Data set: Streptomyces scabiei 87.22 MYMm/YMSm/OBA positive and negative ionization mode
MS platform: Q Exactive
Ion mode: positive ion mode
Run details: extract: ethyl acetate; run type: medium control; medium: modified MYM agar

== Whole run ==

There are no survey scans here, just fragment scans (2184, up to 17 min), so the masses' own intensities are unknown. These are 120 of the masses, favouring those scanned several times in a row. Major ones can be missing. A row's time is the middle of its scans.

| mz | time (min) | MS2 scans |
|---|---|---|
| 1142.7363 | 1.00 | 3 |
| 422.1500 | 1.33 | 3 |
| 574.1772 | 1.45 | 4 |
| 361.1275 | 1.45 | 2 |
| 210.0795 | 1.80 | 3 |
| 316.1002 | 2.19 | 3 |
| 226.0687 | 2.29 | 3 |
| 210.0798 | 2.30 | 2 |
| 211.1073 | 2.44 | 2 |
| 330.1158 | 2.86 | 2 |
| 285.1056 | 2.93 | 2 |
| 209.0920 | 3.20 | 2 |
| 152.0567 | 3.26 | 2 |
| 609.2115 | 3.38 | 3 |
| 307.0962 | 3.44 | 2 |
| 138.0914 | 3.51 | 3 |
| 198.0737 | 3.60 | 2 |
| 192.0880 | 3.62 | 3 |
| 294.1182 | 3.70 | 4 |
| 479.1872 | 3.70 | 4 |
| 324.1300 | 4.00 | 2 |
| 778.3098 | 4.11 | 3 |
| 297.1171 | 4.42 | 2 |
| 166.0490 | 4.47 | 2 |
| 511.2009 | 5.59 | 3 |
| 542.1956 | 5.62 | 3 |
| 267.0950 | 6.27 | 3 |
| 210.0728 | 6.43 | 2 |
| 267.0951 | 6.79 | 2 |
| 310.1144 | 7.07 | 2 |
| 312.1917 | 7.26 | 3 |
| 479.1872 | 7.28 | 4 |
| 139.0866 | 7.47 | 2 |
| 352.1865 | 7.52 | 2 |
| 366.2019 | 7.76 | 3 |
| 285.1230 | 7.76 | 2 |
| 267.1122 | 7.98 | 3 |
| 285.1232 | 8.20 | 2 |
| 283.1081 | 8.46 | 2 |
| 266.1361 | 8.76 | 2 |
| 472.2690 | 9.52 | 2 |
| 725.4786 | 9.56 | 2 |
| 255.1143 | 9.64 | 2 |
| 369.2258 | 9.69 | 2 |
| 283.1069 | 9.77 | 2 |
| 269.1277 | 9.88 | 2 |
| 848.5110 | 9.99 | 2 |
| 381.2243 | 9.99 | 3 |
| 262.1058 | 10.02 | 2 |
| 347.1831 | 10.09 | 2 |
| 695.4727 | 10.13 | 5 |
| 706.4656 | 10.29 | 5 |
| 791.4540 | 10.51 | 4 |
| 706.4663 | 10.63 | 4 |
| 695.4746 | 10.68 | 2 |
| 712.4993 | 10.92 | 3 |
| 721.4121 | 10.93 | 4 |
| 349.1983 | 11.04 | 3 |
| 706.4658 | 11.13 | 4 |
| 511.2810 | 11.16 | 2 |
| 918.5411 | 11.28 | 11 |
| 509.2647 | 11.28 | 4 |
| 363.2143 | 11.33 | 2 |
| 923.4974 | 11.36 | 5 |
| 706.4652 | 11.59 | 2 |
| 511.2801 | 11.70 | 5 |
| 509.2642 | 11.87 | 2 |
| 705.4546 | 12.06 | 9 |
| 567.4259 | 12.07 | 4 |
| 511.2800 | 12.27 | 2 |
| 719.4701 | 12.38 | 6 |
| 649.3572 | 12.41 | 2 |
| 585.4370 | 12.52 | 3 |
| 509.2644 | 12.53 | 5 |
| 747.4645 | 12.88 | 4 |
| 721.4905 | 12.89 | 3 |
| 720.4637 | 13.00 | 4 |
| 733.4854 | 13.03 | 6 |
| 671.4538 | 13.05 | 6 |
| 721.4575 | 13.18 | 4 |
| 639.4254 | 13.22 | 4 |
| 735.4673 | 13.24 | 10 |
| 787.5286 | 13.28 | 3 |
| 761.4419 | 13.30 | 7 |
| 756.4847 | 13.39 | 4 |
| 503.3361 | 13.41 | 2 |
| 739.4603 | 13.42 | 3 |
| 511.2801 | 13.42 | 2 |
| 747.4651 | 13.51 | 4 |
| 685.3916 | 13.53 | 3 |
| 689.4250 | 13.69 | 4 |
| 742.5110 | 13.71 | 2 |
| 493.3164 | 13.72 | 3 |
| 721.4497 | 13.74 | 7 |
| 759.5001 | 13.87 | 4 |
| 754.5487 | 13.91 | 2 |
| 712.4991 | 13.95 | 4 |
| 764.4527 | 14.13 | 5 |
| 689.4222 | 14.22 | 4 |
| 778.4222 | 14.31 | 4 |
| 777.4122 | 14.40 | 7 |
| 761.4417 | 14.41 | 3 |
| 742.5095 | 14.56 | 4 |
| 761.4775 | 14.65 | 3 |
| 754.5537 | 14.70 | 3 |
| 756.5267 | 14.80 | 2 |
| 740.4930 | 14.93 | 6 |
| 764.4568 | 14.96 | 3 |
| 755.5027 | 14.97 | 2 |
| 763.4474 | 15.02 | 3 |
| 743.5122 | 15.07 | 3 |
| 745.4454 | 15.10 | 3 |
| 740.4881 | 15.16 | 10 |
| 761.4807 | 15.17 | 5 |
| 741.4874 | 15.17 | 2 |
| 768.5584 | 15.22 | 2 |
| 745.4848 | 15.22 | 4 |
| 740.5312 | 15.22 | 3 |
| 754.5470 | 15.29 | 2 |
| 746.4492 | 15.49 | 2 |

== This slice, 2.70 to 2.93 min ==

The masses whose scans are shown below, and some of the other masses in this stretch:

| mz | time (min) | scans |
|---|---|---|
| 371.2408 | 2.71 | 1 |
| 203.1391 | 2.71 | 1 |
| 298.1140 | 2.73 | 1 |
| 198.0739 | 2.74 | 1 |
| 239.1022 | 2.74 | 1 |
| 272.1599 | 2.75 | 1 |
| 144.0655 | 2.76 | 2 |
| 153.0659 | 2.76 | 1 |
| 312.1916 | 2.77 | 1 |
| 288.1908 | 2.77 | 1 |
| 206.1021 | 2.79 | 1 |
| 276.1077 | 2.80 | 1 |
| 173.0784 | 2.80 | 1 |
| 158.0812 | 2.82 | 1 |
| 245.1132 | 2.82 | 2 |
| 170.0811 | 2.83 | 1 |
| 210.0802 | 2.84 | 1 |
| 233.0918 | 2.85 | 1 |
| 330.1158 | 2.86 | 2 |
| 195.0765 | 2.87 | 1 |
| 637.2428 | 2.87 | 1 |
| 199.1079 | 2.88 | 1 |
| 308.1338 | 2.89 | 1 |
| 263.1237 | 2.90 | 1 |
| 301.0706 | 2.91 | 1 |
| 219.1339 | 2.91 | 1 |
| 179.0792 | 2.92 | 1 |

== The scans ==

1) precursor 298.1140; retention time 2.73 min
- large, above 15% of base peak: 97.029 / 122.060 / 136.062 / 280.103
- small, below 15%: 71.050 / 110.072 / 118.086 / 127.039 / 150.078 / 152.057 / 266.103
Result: Precursor loses H2O to 280.103, C6H10O5 to 136.062. Tentative formulas, best first: C11H16N5O5+, score 0.60. If right, neutral C11H15N5O5, [M+H]+. If C11H16N5O5+: fragment formulas: 152.057 C5H6N5O+, 150.078 C6H8N5+, 136.062 C5H6N5+, 122.060 C7H8NO+, 118.086 C5H12NO2+, 97.029 C5H5O2+. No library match.

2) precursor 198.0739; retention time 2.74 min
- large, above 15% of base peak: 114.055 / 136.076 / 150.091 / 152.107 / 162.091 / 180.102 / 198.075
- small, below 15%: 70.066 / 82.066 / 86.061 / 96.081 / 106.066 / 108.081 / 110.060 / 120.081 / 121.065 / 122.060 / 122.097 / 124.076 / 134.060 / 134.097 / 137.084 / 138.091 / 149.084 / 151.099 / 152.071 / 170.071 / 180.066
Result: Tentative composition C7H13NNaO4+. This spectrum alone may not be enough to confirm it. Some main peaks are unassigned, so the spectrum may be mixed.

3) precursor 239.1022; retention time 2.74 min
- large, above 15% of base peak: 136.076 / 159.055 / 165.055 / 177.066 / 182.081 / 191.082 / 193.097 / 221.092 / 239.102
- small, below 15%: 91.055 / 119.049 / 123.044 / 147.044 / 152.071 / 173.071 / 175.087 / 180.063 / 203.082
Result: C11H14N2O4, [M+H]+: Gly-Tyr or an isomer (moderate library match). NCC(=O)NC(Cc1ccc(O)cc1)C(=O)O. Compound class: Carboxylic acids and derivatives.
Peak assignments:
  239.102: C11H15N2O4+ precursor
  193.097: C10H13N2O2+ (CH2O2 lost)
  182.081: C9H12NO3+ (C2H3NO lost)
  165.055: C9H9O3+ (C2H6N2O lost)
  147.044: C9H7O2+ (C2H8N2O2 lost)
  136.076: C8H10NO+
  123.044: C7H7O2+
  119.049: C8H7O+
  91.055: C7H7+

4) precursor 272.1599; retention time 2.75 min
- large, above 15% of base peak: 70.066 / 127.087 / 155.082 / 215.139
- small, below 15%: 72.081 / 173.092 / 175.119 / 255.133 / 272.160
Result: [M+H]+ of C12H21N3O4; a weak lead is Gly-Pro-Val, CC(C)C(NC(=O)C1CCCN1C(=O)CN)C(=O)O or something close to it. Likely class: Polypeptides.
Peak assignments:
  272.160: C12H22N3O4+ precursor
  215.139: C10H19N2O3+ (C2H3NO lost)
  173.092: C7H13N2O3+ (C5H9NO lost)
  155.082: C7H11N2O2+
  127.087: C6H11N2O+
  72.081: C4H10N+
  70.066: C4H8N+

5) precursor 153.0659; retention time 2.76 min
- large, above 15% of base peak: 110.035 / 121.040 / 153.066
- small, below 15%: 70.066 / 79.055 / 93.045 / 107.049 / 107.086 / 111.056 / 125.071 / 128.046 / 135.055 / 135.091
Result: Ion C7H9N2O2+, likely [M+H]+ of C7H8N2O2; structure open.
Peak assignments:
  153.066: C7H9N2O2+ precursor
  135.055: C7H7N2O+ (H2O lost)
  125.071: C6H9N2O+ (CO lost)
  121.040: C6H5N2O+ (CH4O lost)
  111.056: C5H7N2O+ (C2H2O lost)
  93.045: C5H5N2+ (C2H4O2 lost)
  70.066: C4H8N+ (C3HNO2 lost)

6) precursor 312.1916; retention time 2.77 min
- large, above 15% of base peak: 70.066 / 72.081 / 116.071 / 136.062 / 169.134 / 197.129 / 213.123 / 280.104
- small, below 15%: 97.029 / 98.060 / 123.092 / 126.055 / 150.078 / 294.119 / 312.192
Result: Likely Val-pro-pro, CC(C)C(N)C(=O)N1CCCC1C(=O)N1CCCC1C(=O)O or a close isomer (C15H25N3O4, [M+H]+). Likely class: Polypeptides.
Peak assignments:
  312.192: C15H26N3O4+ precursor
  213.123: C10H17N2O3+ (C5H9NO lost)
  197.129: C10H17N2O2+
  169.134: C9H17N2O+
  116.071: C5H10NO2+
  98.060: C5H8NO+
  97.029: C5H5O2+
  72.081: C4H10N+
  70.066: C4H8N+

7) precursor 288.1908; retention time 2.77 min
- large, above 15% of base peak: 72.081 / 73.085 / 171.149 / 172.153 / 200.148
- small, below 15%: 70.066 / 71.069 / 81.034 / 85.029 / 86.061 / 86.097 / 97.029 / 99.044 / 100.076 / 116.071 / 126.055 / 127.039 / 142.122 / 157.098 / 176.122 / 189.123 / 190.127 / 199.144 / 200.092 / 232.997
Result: By mass alone: 171.149 C9H19N2O+, 127.039 C6H7O3+, 126.055 C6H8NO2+, 100.076 C5H10NO+. No formula scored well. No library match.

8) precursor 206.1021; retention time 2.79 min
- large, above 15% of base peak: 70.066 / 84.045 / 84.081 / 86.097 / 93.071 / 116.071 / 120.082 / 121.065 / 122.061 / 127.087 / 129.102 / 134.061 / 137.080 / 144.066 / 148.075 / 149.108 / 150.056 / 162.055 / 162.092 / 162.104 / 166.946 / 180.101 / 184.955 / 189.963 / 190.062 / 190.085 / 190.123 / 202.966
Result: Tentative composition C8H16NO5+. This ion alone may not settle the call.

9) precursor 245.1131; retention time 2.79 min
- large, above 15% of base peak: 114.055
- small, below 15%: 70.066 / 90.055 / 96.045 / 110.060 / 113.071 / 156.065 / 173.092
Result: Composition C10H17N2O5+; not identified further. Likely class: Carboxylic acids and derivatives.
Peak assignments:
  173.092: C7H13N2O3+ (C3H4O2 lost)
  156.065: C7H10NO3+ (C3H7NO2 lost)
  114.055: C5H8NO2+
  113.071: C5H9N2O+
  110.060: C6H8NO+
  96.045: C5H6NO+
  90.055: C3H8NO2+
  70.066: C4H8N+

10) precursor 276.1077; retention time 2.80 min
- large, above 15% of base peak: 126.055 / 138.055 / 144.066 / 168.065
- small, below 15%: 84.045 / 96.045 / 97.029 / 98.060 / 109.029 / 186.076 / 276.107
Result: Composition C11H18NO7+; not identified further. Likely class: Organooxygen compounds.
Peak assignments:
  276.107: C11H18NO7+ precursor
  186.076: C8H12NO4+ (C3H6O3 lost)
  168.065: C8H10NO3+
  144.066: C6H10NO3+
  138.055: C7H8NO2+
  126.055: C6H8NO2+
  109.029: C6H5O2+
  98.060: C5H8NO+
  96.045: C5H6NO+
  84.045: C4H6NO+

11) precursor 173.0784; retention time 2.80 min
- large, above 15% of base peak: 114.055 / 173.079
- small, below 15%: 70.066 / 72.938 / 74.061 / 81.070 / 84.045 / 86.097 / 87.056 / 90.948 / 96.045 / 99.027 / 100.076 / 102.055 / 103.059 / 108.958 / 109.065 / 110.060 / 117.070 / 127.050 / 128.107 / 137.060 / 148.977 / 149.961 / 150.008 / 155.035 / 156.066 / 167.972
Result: By mass alone: 127.050 C5H7N2O2+, 114.055 C5H8NO2+, 102.055 C4H8NO2+, 100.076 C5H10NO+, 96.045 C5H6NO+. No formula scored well. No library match.

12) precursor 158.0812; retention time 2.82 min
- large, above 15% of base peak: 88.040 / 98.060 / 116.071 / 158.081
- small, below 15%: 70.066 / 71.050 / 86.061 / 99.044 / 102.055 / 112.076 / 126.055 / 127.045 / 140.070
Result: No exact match. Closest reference: N-acetyl-dl-glutamic acid, CC(=O)NC(CCC(=O)O)C(=O)O ([M+H]+ 190.0710), shifted by -31.9898 (-O2). That gives C7H11NO3 ([M+H]+). The formula is firmer than the structure.
Peak assignments:
  158.081: C7H12NO3+ precursor
  140.070: C7H10NO2+ (H2O lost)
  126.055: C6H8NO2+ (CH4O lost)
  116.071: C5H10NO2+ (C2H2O lost)
  112.076: C6H10NO+ (CH2O2 lost)
  102.055: C4H8NO2+ (C3H4O lost)
  98.060: C5H8NO+ (C2H4O2 lost)
  88.040: C3H6NO2+ (C4H6O lost)
  86.061: C4H8NO+ (C3H4O2 lost)
  70.066: C4H8N+ (C3H4O3 lost)

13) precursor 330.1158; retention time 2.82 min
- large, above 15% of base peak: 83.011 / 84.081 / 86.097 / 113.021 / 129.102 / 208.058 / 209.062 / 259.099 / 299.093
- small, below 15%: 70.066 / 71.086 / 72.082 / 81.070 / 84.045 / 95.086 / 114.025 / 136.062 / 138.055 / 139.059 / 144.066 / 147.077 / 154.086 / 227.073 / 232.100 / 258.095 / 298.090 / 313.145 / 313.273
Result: Ion C12H21NNaO8+, likely [M+Na]+ of C12H21NO8; structure open.

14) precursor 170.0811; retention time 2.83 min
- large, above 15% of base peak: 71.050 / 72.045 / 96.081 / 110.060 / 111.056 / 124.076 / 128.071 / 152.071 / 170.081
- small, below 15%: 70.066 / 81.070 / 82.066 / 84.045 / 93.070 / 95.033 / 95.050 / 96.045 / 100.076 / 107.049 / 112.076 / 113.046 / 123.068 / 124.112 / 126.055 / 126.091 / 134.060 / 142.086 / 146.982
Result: Composition C8H12NO3+; not identified further.
Peak assignments:
  170.081: C8H12NO3+ precursor
  152.071: C8H10NO2+ (H2O lost)
  142.086: C7H12NO2+ (CO lost)
  134.060: C8H8NO+ (2 H2O lost)
  128.071: C6H10NO2+ (C2H2O lost)
  126.091: C7H12NO+ (CO2 lost)
  126.055: C6H8NO2+ (C2H4O lost)
  124.076: C7H10NO+ (CH2O2 lost)
  112.076: C6H10NO+ (C2H2O2 lost)
  110.060: C6H8NO+ (C2H4O2 lost)
  107.049: C7H7O+ (CH5NO2 lost)
  100.076: C5H10NO+ (C3H2O2 lost)
  96.081: C6H10N+ (C2H2O3 lost)
  96.045: C5H6NO+ (C3H6O2 lost)
  95.050: C6H7O+ (C2H5NO2 lost)
  93.070: C7H9+ (CH3NO3 lost)
  84.045: C4H6NO+ (C4H6O2 lost)
  82.066: C5H8N+ (C3H4O3 lost)
  81.070: C6H9+ (C2H3NO3 lost)
  72.045: C3H6NO+ (C5H6O2 lost)
  71.050: C4H7O+ (C4H5NO2 lost)
  70.066: C4H8N+

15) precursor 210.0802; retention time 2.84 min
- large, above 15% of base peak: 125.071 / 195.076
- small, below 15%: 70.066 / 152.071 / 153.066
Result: No formula scored well. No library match.

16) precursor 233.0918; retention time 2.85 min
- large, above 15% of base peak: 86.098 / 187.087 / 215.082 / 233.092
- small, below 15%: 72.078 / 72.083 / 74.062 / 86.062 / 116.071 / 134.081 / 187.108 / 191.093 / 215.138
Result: Ion C12H13N2O3+, likely [M+H]+ of C12H12N2O3; structure open.
Peak assignments:
  233.092: C12H13N2O3+ precursor
  215.082: C12H11N2O2+ (H2O lost)
  187.087: C11H11N2O+ (CH2O2 lost)

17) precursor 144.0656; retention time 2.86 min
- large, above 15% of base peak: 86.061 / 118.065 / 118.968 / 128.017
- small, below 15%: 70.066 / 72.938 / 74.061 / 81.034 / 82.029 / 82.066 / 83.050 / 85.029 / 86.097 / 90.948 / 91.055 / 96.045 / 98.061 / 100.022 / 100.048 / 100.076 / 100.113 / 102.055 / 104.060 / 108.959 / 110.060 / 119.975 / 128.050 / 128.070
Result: Composition C6H10NO3+; not identified further. This scan alone may not settle the call. Some main peaks are unassigned, so the spectrum may be mixed.

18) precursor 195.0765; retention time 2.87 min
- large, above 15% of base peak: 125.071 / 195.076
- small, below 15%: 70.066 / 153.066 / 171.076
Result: Composition C9H11N2O3+; not identified further.
Peak assignments:
  195.076: C9H11N2O3+ precursor
  153.066: C7H9N2O2+ (C2H2O lost)
  125.071: C6H9N2O+ (C3H2O2 lost)
  70.066: C4H8N+

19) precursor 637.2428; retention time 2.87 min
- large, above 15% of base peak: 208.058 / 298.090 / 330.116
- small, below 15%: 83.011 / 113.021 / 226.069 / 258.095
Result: Comes out with scan 13, and the two masses fit one molecule, C12H21NO8, as [M+Na]+ there and [2M+Na]+ here. That would make the ion C24H42N2NaO16+.
Peak assignments:
  330.116: C12H21NNaO8+
  298.090: C11H17NNaO7+
  258.095: C9H17NNaO6+
  226.069: C8H13NNaO5+
  208.058: C8H11NNaO4+
  113.021: C3H6NaO3+
  83.011: C2H4NaO2+

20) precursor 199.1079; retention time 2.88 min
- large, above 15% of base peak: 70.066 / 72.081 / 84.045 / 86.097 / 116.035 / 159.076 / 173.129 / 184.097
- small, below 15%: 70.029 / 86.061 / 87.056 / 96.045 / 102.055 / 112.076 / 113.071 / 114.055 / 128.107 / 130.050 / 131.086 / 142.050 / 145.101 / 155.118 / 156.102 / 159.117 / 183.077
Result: Composition C9H15N2O3+; not identified further.
Peak assignments:
  183.077: C8H11N2O3+ (CH4 lost)
  159.076: C6H11N2O3+ (C3H4 lost)
  156.102: C8H14NO2+ (HNCO lost)
  155.118: C8H15N2O+ (CO2 lost)
  130.050: C5H8NO3+ (C4H7N lost)
  128.107: C7H14NO+ (C2HNO2 lost)
  116.035: C4H6NO3+ (C5H9N lost)
  114.055: C5H8NO2+ (C4H7NO lost)
  102.055: C4H8NO2+ (C5H7NO lost)
  96.045: C5H6NO+
  86.097: C5H12N+
  86.061: C4H8NO+
  84.045: C4H6NO+
  72.081: C4H10N+
  70.066: C4H8N+
  70.029: C3H4NO+

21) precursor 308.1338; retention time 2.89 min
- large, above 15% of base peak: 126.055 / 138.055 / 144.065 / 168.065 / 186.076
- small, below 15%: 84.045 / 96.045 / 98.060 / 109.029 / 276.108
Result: Appears at about the same time as scan 13, and the two masses fit one molecule, C12H21NO8, as [M+Na]+ there and [M+H]+ here. [M+H]+ of C12H21NO8; a weak lead is COC1OC(CO)C(O)C(OC(C)C(=O)O)C1NC(C)=O or something close to it. Likely class: Organooxygen compounds.
Peak assignments:
  276.108: C11H18NO7+ (CH4O lost)
  186.076: C8H12NO4+
  168.065: C8H10NO3+
  144.065: C6H10NO3+
  138.055: C7H8NO2+
  126.055: C6H8NO2+
  98.060: C5H8NO+
  96.045: C5H6NO+
  84.045: C4H6NO+
Ranked candidates for C12H21NO8 [M+H]+:
  COC1OC(CO)C(O)C(OC(C)C(=O)O)C1NC(C)=O (37%)
  something else (63%)

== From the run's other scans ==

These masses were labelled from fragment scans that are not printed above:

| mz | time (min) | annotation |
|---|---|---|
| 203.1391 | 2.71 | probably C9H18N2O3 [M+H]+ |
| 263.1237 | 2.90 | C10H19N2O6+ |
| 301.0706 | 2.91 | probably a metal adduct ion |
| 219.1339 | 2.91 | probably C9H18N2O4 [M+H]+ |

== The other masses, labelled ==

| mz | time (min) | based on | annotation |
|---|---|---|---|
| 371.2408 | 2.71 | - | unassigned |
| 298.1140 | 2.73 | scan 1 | unassigned |
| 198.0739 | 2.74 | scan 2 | tentatively C7H13NNaO4+ (the spectrum may be mixed) |
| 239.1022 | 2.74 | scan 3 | tentatively Gly-Tyr or an isomer, C11H14N2O4 [M+H]+ |
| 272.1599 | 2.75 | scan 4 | tentatively Gly-Pro-Val or an isomer, C12H21N3O4 [M+H]+ |
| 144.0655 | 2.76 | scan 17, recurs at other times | probably C6H10NO3+ (the spectrum may be mixed) (perhaps background, or a peak's tail) |
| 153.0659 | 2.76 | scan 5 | probably C7H8N2O2 [M+H]+ |
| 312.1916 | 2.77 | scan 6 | likely Val-pro-pro or an isomer, C15H25N3O4 [M+H]+ |
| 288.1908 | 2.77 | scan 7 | unassigned |
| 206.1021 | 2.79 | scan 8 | tentatively C8H16NO5+ |
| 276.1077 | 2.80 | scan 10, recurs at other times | C11H18NO7+ (perhaps background, or a peak's tail) |
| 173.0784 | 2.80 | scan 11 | unassigned |
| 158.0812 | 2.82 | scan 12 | probably C7H11NO3 [M+H]+ |
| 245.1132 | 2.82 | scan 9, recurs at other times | C10H17N2O5+ (perhaps background, or a peak's tail) |
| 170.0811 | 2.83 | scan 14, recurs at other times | C8H12NO3+ (perhaps background, or a peak's tail) |
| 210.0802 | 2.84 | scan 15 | unassigned |
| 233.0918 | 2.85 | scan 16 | probably C12H12N2O3 [M+H]+ |
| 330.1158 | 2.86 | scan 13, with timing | probably [M+Na]+ of the molecule that gives 308.1338 (tentatively COC1OC(CO)C(O)C(OC(C)C(=O)O)C1NC(C)=O or an isomer) |
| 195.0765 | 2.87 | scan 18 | C9H11N2O3+ |
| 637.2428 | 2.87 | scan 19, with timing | probably [2M+Na]+ of the molecule that gives 308.1338 (tentatively COC1OC(CO)C(O)C(OC(C)C(=O)O)C1NC(C)=O or an isomer) |
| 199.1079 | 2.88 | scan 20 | C9H15N2O3+ |
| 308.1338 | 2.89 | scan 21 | tentatively COC1OC(CO)C(O)C(OC(C)C(=O)O)C1NC(C)=O or an isomer, C12H21NO8 [M+H]+ |
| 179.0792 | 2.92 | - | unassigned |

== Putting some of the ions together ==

- At 2.89 min, 3 masses probably come from one molecule, tentatively COC1OC(CO)C(O)C(OC(C)C(=O)O)C1NC(C)=O or an isomer (C12H21NO8): 308.1338 [M+H]+, 330.1158 [M+Na]+ and 637.2428 [2M+Na]+.